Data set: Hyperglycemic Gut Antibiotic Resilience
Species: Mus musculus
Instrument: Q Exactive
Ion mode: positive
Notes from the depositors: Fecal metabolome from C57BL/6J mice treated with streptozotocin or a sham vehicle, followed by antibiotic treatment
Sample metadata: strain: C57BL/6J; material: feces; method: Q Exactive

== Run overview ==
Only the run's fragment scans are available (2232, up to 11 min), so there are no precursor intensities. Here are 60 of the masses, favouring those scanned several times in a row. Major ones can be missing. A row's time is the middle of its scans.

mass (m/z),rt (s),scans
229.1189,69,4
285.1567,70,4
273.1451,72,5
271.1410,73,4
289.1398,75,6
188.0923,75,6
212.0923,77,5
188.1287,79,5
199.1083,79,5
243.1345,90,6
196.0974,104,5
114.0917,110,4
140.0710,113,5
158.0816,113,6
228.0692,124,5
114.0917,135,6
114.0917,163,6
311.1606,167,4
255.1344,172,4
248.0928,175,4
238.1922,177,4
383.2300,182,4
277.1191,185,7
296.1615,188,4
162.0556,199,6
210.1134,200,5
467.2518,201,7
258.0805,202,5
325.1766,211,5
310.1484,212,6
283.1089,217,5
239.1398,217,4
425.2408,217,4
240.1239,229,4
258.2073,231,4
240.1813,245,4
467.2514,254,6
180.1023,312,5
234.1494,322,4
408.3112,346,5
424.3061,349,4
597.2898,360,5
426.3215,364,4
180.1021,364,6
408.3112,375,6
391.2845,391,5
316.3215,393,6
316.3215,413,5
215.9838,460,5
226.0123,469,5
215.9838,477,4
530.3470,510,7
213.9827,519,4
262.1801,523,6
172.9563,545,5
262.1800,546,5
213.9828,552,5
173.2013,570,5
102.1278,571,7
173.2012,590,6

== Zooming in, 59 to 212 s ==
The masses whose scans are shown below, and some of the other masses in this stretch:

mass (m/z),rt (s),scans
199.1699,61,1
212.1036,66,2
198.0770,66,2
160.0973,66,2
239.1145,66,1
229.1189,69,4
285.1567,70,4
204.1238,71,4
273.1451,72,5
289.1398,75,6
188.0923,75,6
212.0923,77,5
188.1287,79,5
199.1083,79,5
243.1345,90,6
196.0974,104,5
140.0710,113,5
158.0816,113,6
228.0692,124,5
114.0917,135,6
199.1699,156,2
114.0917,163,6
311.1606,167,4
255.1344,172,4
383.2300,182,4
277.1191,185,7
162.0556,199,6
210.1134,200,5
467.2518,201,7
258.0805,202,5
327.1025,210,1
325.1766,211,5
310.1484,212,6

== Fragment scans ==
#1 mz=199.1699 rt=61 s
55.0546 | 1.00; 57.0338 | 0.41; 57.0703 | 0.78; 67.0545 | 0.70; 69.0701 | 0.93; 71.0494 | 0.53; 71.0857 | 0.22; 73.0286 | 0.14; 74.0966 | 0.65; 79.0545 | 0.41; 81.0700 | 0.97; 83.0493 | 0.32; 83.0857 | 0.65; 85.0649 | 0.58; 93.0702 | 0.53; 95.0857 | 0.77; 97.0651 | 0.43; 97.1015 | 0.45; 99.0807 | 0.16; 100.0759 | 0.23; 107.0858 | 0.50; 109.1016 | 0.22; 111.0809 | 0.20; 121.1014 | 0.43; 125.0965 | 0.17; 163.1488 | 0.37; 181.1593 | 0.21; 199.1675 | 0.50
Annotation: [M+H-H2O]+ of 12-Hydroxy lauric acid (C12H24O3); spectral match. O=C(O)CCCCCCCCCCCO In shorthand, FA 12:0;O. Could also be 3-hydroxylauric acid. Class: Organic acids and derivatives / Hydroxy acids and derivatives.
Peaks:
  55.0546 C4H7+
  57.0338 C3H5O+
  57.0703 C4H9+
  67.0545 C5H7+
  69.0701 C5H9+
  71.0494 C4H7O+
  71.0857 C5H11+
  79.0545 C6H7+
  81.0700 C6H9+
  83.0493 C5H7O+
  83.0857 C6H11+
  85.0649 C5H9O+
  93.0702 C7H9+
  95.0857 C7H11+
  97.0651 C6H9O+
  97.1015 C7H13+
  99.0807 C6H11O+
  107.0858 C8H11+
  109.1016 C8H13+ loss of C4H10O2
  111.0809 C7H11O+ loss of C5H12O
  121.1014 C9H13+
  125.0965 C8H13O+ loss of C4H10O
  163.1488 C12H19+ loss of 2 H2O
  181.1593 C12H21O+ loss of H2O
  199.1675 precursor

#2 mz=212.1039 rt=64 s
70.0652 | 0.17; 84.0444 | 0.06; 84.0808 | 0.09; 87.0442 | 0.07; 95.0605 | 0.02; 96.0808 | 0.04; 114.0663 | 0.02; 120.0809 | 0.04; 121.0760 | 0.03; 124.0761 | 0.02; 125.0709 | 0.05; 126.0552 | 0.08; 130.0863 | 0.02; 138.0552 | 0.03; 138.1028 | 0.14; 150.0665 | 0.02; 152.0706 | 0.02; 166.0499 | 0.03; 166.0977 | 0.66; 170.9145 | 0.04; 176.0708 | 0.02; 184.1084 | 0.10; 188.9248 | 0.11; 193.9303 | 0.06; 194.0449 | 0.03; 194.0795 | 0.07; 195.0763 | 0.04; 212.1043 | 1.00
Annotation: Ion formula C9H14N3O3+; adduct and structure open.
Peaks:
  70.0652 C4H8N+
  84.0444 C4H6NO+
  84.0808 C5H10N+
  87.0442 C4H7O2+
  96.0808 C6H10N+
  120.0809 C8H10N+ loss of CH4N2O3
  121.0760 C7H9N2+ loss of C2H5NO3
  125.0709 C6H9N2O+ loss of C3H5NO2
  126.0552 C6H8NO2+ loss of C3H6N2O
  138.0552 C7H8NO2+ loss of C2H6N2O
  138.1028 C7H12N3+ loss of C2H2O3
  166.0499 C8H8NO3+ loss of CH6N2
  166.0977 C8H12N3O+ loss of CH2O2
  184.1084 C8H14N3O2+ loss of CO
  195.0763 C9H11N2O3+ loss of NH3
  212.1043 precursor

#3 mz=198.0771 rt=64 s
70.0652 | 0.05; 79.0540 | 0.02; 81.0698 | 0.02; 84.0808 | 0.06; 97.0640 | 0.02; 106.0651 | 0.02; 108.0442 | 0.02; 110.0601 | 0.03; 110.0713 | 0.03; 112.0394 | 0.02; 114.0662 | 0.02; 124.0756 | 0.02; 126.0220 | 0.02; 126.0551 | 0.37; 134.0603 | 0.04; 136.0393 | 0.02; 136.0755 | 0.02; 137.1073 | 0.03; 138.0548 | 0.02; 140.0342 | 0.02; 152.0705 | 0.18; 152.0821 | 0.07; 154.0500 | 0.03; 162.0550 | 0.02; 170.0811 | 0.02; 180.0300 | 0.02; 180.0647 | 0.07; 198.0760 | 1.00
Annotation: Ion formula C9H12NO4+; adduct and structure open.
Peaks:
  70.0652 C4H8N+
  79.0540 C6H7+
  81.0698 C6H9+
  84.0808 C5H10N+
  97.0640 C6H9O+
  106.0651 C7H8N+ loss of C2H4O4
  108.0442 C6H6NO+ loss of C3H6O3
  110.0601 C6H8NO+ loss of C3H4O3
  112.0394 C5H6NO2+ loss of C4H6O2
  124.0756 C7H10NO+ loss of C2H2O3
  126.0551 C6H8NO2+ loss of C3H4O2
  134.0603 C8H8NO+ loss of CH2O2 + H2O
  136.0393 C7H6NO2+ loss of C2H6O2
  136.0755 C8H10NO+ loss of CH2O3
  138.0548 C7H8NO2+ loss of C2H4O2
  140.0342 C6H6NO3+ loss of C3H6O
  152.0705 C8H10NO2+ loss of CH2O2
  154.0500 C7H8NO3+ loss of C2H4O
  162.0550 C9H8NO2+ loss of 2 H2O
  170.0811 C8H12NO3+ loss of CO
  198.0760 precursor

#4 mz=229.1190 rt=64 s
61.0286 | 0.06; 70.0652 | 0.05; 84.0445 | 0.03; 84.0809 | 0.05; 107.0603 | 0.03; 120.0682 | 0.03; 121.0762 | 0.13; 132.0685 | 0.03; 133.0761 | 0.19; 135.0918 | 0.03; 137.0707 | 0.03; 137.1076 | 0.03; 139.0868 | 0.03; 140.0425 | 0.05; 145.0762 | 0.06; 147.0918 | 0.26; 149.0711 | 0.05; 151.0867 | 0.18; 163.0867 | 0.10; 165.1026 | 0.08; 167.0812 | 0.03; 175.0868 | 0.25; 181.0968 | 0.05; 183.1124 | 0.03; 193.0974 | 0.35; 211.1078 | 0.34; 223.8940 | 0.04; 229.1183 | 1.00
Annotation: Likely formula C10H16N2O4 ([M+H]+, ion C10H17N2O4+). Class: Diazines.
Peaks:
  61.0286 C2H5O2+
  70.0652 C4H8N+
  84.0445 C4H6NO+
  84.0809 C5H10N+
  107.0603 C6H7N2+
  121.0762 C7H9N2+
  133.0761 C8H9N2+
  135.0918 C8H11N2+ loss of C2H6O4
  137.0707 C7H9N2O+ loss of C3H8O3
  137.1076 C8H13N2+ loss of C2H4O4
  139.0868 C7H11N2O+ loss of C3H6O3
  145.0762 C9H9N2+
  147.0918 C9H11N2+
  149.0711 C8H9N2O+
  151.0867 C8H11N2O+ loss of C2H6O3
  163.0867 C9H11N2O+
  165.1026 C9H13N2O+ loss of CH2O2 + H2O
  167.0812 C8H11N2O2+ loss of C2H6O2
  175.0868 C10H11N2O+ loss of 3 H2O
  181.0968 C9H13N2O2+ loss of CH4O2
  183.1124 C9H15N2O2+ loss of CH2O2
  193.0974 C10H13N2O2+ loss of 2 H2O
  211.1078 C10H15N2O3+ loss of H2O
  229.1183 precursor
Chance of each structure for C10H16N2O4 [M+H]+:
  0.07 1-(5,6-dimethylpyrazin-2-yl)butane-1,2,3,4-tetrol, Cc1ncc(C(O)C(O)C(O)CO)nc1C
  0.03 OCC(O)Cc1cnc(CC(O)CO)cn1 (in silico)
  0.90 other

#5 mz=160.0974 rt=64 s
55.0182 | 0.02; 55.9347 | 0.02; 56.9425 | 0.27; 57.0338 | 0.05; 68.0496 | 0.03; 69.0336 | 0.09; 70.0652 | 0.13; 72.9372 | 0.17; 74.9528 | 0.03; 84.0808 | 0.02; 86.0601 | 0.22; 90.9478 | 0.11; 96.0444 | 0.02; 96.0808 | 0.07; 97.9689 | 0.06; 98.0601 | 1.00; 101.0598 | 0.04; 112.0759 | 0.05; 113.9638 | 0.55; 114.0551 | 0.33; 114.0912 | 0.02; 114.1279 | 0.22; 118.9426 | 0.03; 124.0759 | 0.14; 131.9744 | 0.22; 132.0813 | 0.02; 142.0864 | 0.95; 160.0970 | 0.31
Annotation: Likely formula C7H13NO3 ([M+H]+, ion C7H14NO3+).
Peaks:
  57.0338 C3H5O+
  69.0336 C4H5O+ loss of C3H9NO2
  70.0652 C4H8N+ loss of C3H6O3
  86.0601 C4H8NO+ loss of C3H6O2
  96.0808 C6H10N+ loss of CH2O2 + H2O
  98.0601 C5H8NO+ loss of C2H6O2
  112.0759 C6H10NO+ loss of CH4O2
  114.0551 C5H8NO2+ loss of C2H6O
  124.0759 C7H10NO+ loss of 2 H2O
  142.0864 C7H12NO2+ loss of H2O
  160.0970 precursor
Chance of each structure for C7H13NO3 [M+H]+:
  0.12 1-(2,3-dihydroxypropyl)pyrrolidin-2-one, O=C1CCCN1CC(O)CO (in silico)
  0.88 other

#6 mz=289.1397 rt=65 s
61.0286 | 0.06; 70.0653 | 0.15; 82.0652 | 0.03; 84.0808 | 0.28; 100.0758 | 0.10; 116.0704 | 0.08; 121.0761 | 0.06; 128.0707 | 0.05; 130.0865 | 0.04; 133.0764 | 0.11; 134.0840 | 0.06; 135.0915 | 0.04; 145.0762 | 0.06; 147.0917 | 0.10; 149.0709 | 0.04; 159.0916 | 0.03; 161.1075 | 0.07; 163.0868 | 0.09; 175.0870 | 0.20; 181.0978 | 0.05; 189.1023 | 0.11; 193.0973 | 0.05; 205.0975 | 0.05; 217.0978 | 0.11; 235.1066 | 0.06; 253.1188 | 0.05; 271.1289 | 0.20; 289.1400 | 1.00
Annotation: Likely formula C12H20N2O6 ([M+H]+, ion C12H21N2O6+). Class: Diazines.
Peaks:
  61.0286 C2H5O2+
  70.0653 C4H8N+
  82.0652 C5H8N+
  84.0808 C5H10N+
  100.0758 C5H10NO+
  116.0704 C5H10NO2+
  121.0761 C7H9N2+
  128.0707 C6H10NO2+
  130.0865 C6H12NO2+
  133.0764 C8H9N2+
  134.0840 C8H10N2+•
  135.0915 C8H11N2+
  145.0762 C9H9N2+
  147.0917 C9H11N2+
  149.0709 C8H9N2O+
  159.0916 C10H11N2+
  161.1075 C10H13N2+
  163.0868 C9H11N2O+
  175.0870 C10H11N2O+
  181.0978 C9H13N2O2+
  189.1023 C11H13N2O+
  193.0973 C10H13N2O2+
  205.0975 C11H13N2O2+
  217.0978 C12H13N2O2+
  253.1188 C12H17N2O4+ loss of 2 H2O
  271.1289 C12H19N2O5+ loss of H2O
  289.1400 precursor

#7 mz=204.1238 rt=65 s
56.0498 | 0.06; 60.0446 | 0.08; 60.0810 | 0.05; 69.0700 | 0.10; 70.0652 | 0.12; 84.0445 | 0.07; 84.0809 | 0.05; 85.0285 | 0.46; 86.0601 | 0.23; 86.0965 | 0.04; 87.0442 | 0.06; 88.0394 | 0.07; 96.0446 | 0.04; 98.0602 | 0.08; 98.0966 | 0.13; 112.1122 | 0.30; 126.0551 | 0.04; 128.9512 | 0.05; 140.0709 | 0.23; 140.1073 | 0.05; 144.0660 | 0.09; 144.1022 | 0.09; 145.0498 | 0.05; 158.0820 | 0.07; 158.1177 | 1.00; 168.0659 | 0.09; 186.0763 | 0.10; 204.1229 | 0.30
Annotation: Ion formula C9H18NO4+; adduct and structure open. Class: Carboxylic acids and derivatives.
Peaks:
  56.0498 C3H6N+
  60.0446 C2H6NO+
  60.0810 C3H10N+
  69.0700 C5H9+
  70.0652 C4H8N+
  84.0445 C4H6NO+
  84.0809 C5H10N+
  85.0285 C4H5O2+
  86.0601 C4H8NO+
  86.0965 C5H12N+
  87.0442 C4H7O2+
  88.0394 C3H6NO2+
  98.0602 C5H8NO+
  98.0966 C6H12N+
  112.1122 C7H14N+ loss of C2H4O4
  126.0551 C6H8NO2+
  140.0709 C7H10NO2+
  140.1073 C8H14NO+ loss of CH2O2 + H2O
  144.0660 C6H10NO3+ loss of C3H8O
  144.1022 C7H14NO2+ loss of C2H4O2
  145.0498 C6H9O4+ loss of C3H9N
  158.0820 C7H12NO3+ loss of C2H6O
  158.1177 C8H16NO2+ loss of CH2O2
  204.1229 precursor

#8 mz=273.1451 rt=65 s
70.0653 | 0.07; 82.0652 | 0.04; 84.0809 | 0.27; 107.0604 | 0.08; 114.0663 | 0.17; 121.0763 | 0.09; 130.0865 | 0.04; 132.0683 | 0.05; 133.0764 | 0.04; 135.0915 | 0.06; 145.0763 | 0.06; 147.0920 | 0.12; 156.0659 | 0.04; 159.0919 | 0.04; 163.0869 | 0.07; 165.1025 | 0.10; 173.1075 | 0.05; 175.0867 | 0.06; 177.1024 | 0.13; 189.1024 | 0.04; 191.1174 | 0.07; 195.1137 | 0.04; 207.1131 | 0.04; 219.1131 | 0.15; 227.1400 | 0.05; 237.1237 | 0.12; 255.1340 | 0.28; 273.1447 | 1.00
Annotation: Likely formula C12H20N2O5 ([M+H]+, ion C12H21N2O5+). Class: Diazines.
Peaks:
  70.0653 C4H8N+
  82.0652 C5H8N+
  84.0809 C5H10N+
  107.0604 C6H7N2+
  121.0763 C7H9N2+
  130.0865 C6H12NO2+
  132.0683 C8H8N2+•
  133.0764 C8H9N2+
  135.0915 C8H11N2+
  145.0763 C9H9N2+
  147.0920 C9H11N2+
  156.0659 C7H10NO3+
  159.0919 C10H11N2+
  163.0869 C9H11N2O+
  165.1025 C9H13N2O+
  173.1075 C11H13N2+
  175.0867 C10H11N2O+
  177.1024 C10H13N2O+
  189.1024 C11H13N2O+
  191.1174 C11H15N2O+
  195.1137 C10H15N2O2+ loss of C2H6O3
  207.1131 C11H15N2O2+
  219.1131 C12H15N2O2+ loss of 3 H2O
  227.1400 C11H19N2O3+ loss of CH2O2
  237.1237 C12H17N2O3+ loss of 2 H2O
  255.1340 C12H19N2O4+ loss of H2O
  273.1447 precursor
Chance of each structure for C12H20N2O5 [M+H]+:
  0.26 4-[5-(3,4-dihydroxybutyl)pyrazin-2-yl]butane-1,2,3-triol, OCC(O)CCc1cnc(CC(O)C(O)CO)cn1
  0.74 other

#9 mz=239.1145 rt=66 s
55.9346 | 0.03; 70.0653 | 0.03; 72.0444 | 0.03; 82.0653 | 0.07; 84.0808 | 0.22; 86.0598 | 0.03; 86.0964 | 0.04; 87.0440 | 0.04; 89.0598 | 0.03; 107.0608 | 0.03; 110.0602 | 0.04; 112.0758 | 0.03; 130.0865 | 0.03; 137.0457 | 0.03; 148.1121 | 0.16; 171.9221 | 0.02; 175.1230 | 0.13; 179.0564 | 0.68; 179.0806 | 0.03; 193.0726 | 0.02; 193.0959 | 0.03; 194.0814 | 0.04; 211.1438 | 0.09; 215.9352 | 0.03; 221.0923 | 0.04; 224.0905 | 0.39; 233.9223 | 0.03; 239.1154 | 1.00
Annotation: Best ion formula, uncertain: C10H15N4O3+.
Peaks:
  72.0444 C3H6NO+
  82.0653 C5H8N+
  84.0808 C5H10N+
  86.0964 C5H12N+
  87.0440 C4H7O2+
  89.0598 C4H9O2+
  110.0602 C6H8NO+
  112.0758 C6H10NO+
  130.0865 C6H12NO2+
  179.0564 C7H7N4O2+ loss of C3H8O
  224.0905 C9H12N4O3+•
  239.1154 precursor

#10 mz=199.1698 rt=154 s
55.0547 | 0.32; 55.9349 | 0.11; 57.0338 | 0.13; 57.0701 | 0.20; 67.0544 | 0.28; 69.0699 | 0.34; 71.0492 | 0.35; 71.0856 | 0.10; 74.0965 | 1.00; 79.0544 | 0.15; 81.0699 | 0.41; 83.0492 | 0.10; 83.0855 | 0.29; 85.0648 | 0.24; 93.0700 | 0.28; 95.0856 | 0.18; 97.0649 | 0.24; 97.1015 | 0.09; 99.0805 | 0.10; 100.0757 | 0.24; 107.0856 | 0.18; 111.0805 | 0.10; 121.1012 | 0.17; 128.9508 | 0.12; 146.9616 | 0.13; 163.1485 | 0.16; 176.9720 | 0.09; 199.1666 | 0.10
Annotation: Likely formula C12H22O2 ([M+H]+, ion C12H23O2+).
Peaks:
  55.0547 C4H7+
  57.0338 C3H5O+
  57.0701 C4H9+
  67.0544 C5H7+
  69.0699 C5H9+
  71.0492 C4H7O+
  71.0856 C5H11+
  79.0544 C6H7+
  81.0699 C6H9+
  83.0492 C5H7O+
  83.0855 C6H11+
  85.0648 C5H9O+
  93.0700 C7H9+
  95.0856 C7H11+
  97.0649 C6H9O+
  97.1015 C7H13+
  99.0805 C6H11O+
  107.0856 C8H11+
  111.0805 C7H11O+ loss of C5H12O
  121.1012 C9H13+
  163.1485 C12H19+ loss of 2 H2O

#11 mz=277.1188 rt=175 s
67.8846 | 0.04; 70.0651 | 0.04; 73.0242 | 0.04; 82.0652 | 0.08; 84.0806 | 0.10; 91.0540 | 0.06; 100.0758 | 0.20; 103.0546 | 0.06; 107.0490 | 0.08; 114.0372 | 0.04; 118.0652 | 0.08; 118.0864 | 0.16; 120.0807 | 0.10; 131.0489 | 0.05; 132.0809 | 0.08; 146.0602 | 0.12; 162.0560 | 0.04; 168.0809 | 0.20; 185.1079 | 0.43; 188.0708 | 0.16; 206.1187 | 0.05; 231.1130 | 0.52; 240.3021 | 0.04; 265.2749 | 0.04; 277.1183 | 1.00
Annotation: Likely formula C14H16N2O4 ([M+H]+, ion C14H17N2O4+).
Peaks:
  70.0651 C4H8N+
  82.0652 C5H8N+
  84.0806 C5H10N+
  91.0540 C7H7+
  100.0758 C5H10NO+
  103.0546 C8H7+
  107.0490 C7H7O+
  118.0652 C8H8N+
  118.0864 C5H12NO2+
  120.0807 C8H10N+
  131.0489 C9H7O+
  132.0809 C9H10N+
  146.0602 C9H8NO+
  162.0560 C9H8NO2+
  168.0809 C12H10N+
  185.1079 C12H13N2+ loss of C2H4O4
  188.0708 C11H10NO2+ loss of C3H7NO2
  206.1187 C12H16NO2+ loss of C2HNO2
  231.1130 C13H15N2O2+ loss of CH2O2
  277.1183 precursor

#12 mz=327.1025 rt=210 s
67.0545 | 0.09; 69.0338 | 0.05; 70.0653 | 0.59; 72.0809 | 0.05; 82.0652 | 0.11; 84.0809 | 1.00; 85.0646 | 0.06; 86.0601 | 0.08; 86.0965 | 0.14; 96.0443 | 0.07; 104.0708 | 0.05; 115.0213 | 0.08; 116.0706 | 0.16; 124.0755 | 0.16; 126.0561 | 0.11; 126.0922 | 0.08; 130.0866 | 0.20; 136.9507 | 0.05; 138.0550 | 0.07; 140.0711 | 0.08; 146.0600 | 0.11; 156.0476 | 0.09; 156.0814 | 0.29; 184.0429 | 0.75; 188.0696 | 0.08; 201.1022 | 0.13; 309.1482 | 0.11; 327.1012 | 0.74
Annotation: Small ions: 156.0814 C11H10N+, 140.0711 C7H10NO2+, 130.0866 C6H12NO2+, 126.0922 C7H12NO+, 116.0706 C5H10NO2+, 104.0708 C4H10NO2+, 86.0965 C5H12N+, 86.0601 C4H8NO+, 84.0809 C5H10N+, 82.0652 C5H8N+, 72.0809 C4H10N+, 70.0653 C4H8N+, 67.0545 C5H7+. Formula candidates: C14H19N2O5S+ 0.15.

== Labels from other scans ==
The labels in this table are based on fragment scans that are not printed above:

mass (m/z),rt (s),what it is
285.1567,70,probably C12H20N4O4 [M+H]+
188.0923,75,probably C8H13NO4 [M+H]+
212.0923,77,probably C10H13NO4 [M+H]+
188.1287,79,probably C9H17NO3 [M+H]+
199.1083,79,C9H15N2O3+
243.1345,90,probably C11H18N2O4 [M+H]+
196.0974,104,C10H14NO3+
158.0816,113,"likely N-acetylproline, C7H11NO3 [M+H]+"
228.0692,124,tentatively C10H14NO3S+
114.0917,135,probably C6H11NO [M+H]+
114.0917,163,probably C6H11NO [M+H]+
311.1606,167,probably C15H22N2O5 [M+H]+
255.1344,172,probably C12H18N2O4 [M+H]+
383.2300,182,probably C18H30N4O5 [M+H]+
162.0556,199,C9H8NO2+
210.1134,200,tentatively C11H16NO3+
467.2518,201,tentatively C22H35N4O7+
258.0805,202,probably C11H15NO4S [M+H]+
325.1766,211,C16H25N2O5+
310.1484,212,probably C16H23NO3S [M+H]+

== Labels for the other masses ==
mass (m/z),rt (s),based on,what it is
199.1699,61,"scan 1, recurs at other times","putatively 12-Hydroxy lauric acid or an isomer, C12H24O3 [M+H-H2O]+ (perhaps background, or a peak's tail)"
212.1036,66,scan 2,C9H14N3O3+
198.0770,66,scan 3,C9H12NO4+
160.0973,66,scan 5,probably C7H13NO3 [M+H]+
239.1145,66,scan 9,tentatively C10H15N4O3+
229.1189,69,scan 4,probably C10H16N2O4 [M+H]+
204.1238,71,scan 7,C9H18NO4+
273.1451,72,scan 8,probably C12H20N2O5 [M+H]+
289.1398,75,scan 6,probably C12H20N2O6 [M+H]+
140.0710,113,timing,probably [M+H-H2O]+ of the molecule that gives 158.0816 (likely N-acetylproline)
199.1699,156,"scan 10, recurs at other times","probably C12H22O2 [M+H]+ (perhaps background, or a peak's tail)"
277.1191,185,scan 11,probably C14H16N2O4 [M+H]+
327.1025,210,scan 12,not assigned

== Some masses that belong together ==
- At 113 s, 2 masses probably come from one molecule, likely N-acetylproline (C7H11NO3): 158.0816 [M+H]+ and 140.0710 [M+H-H2O]+.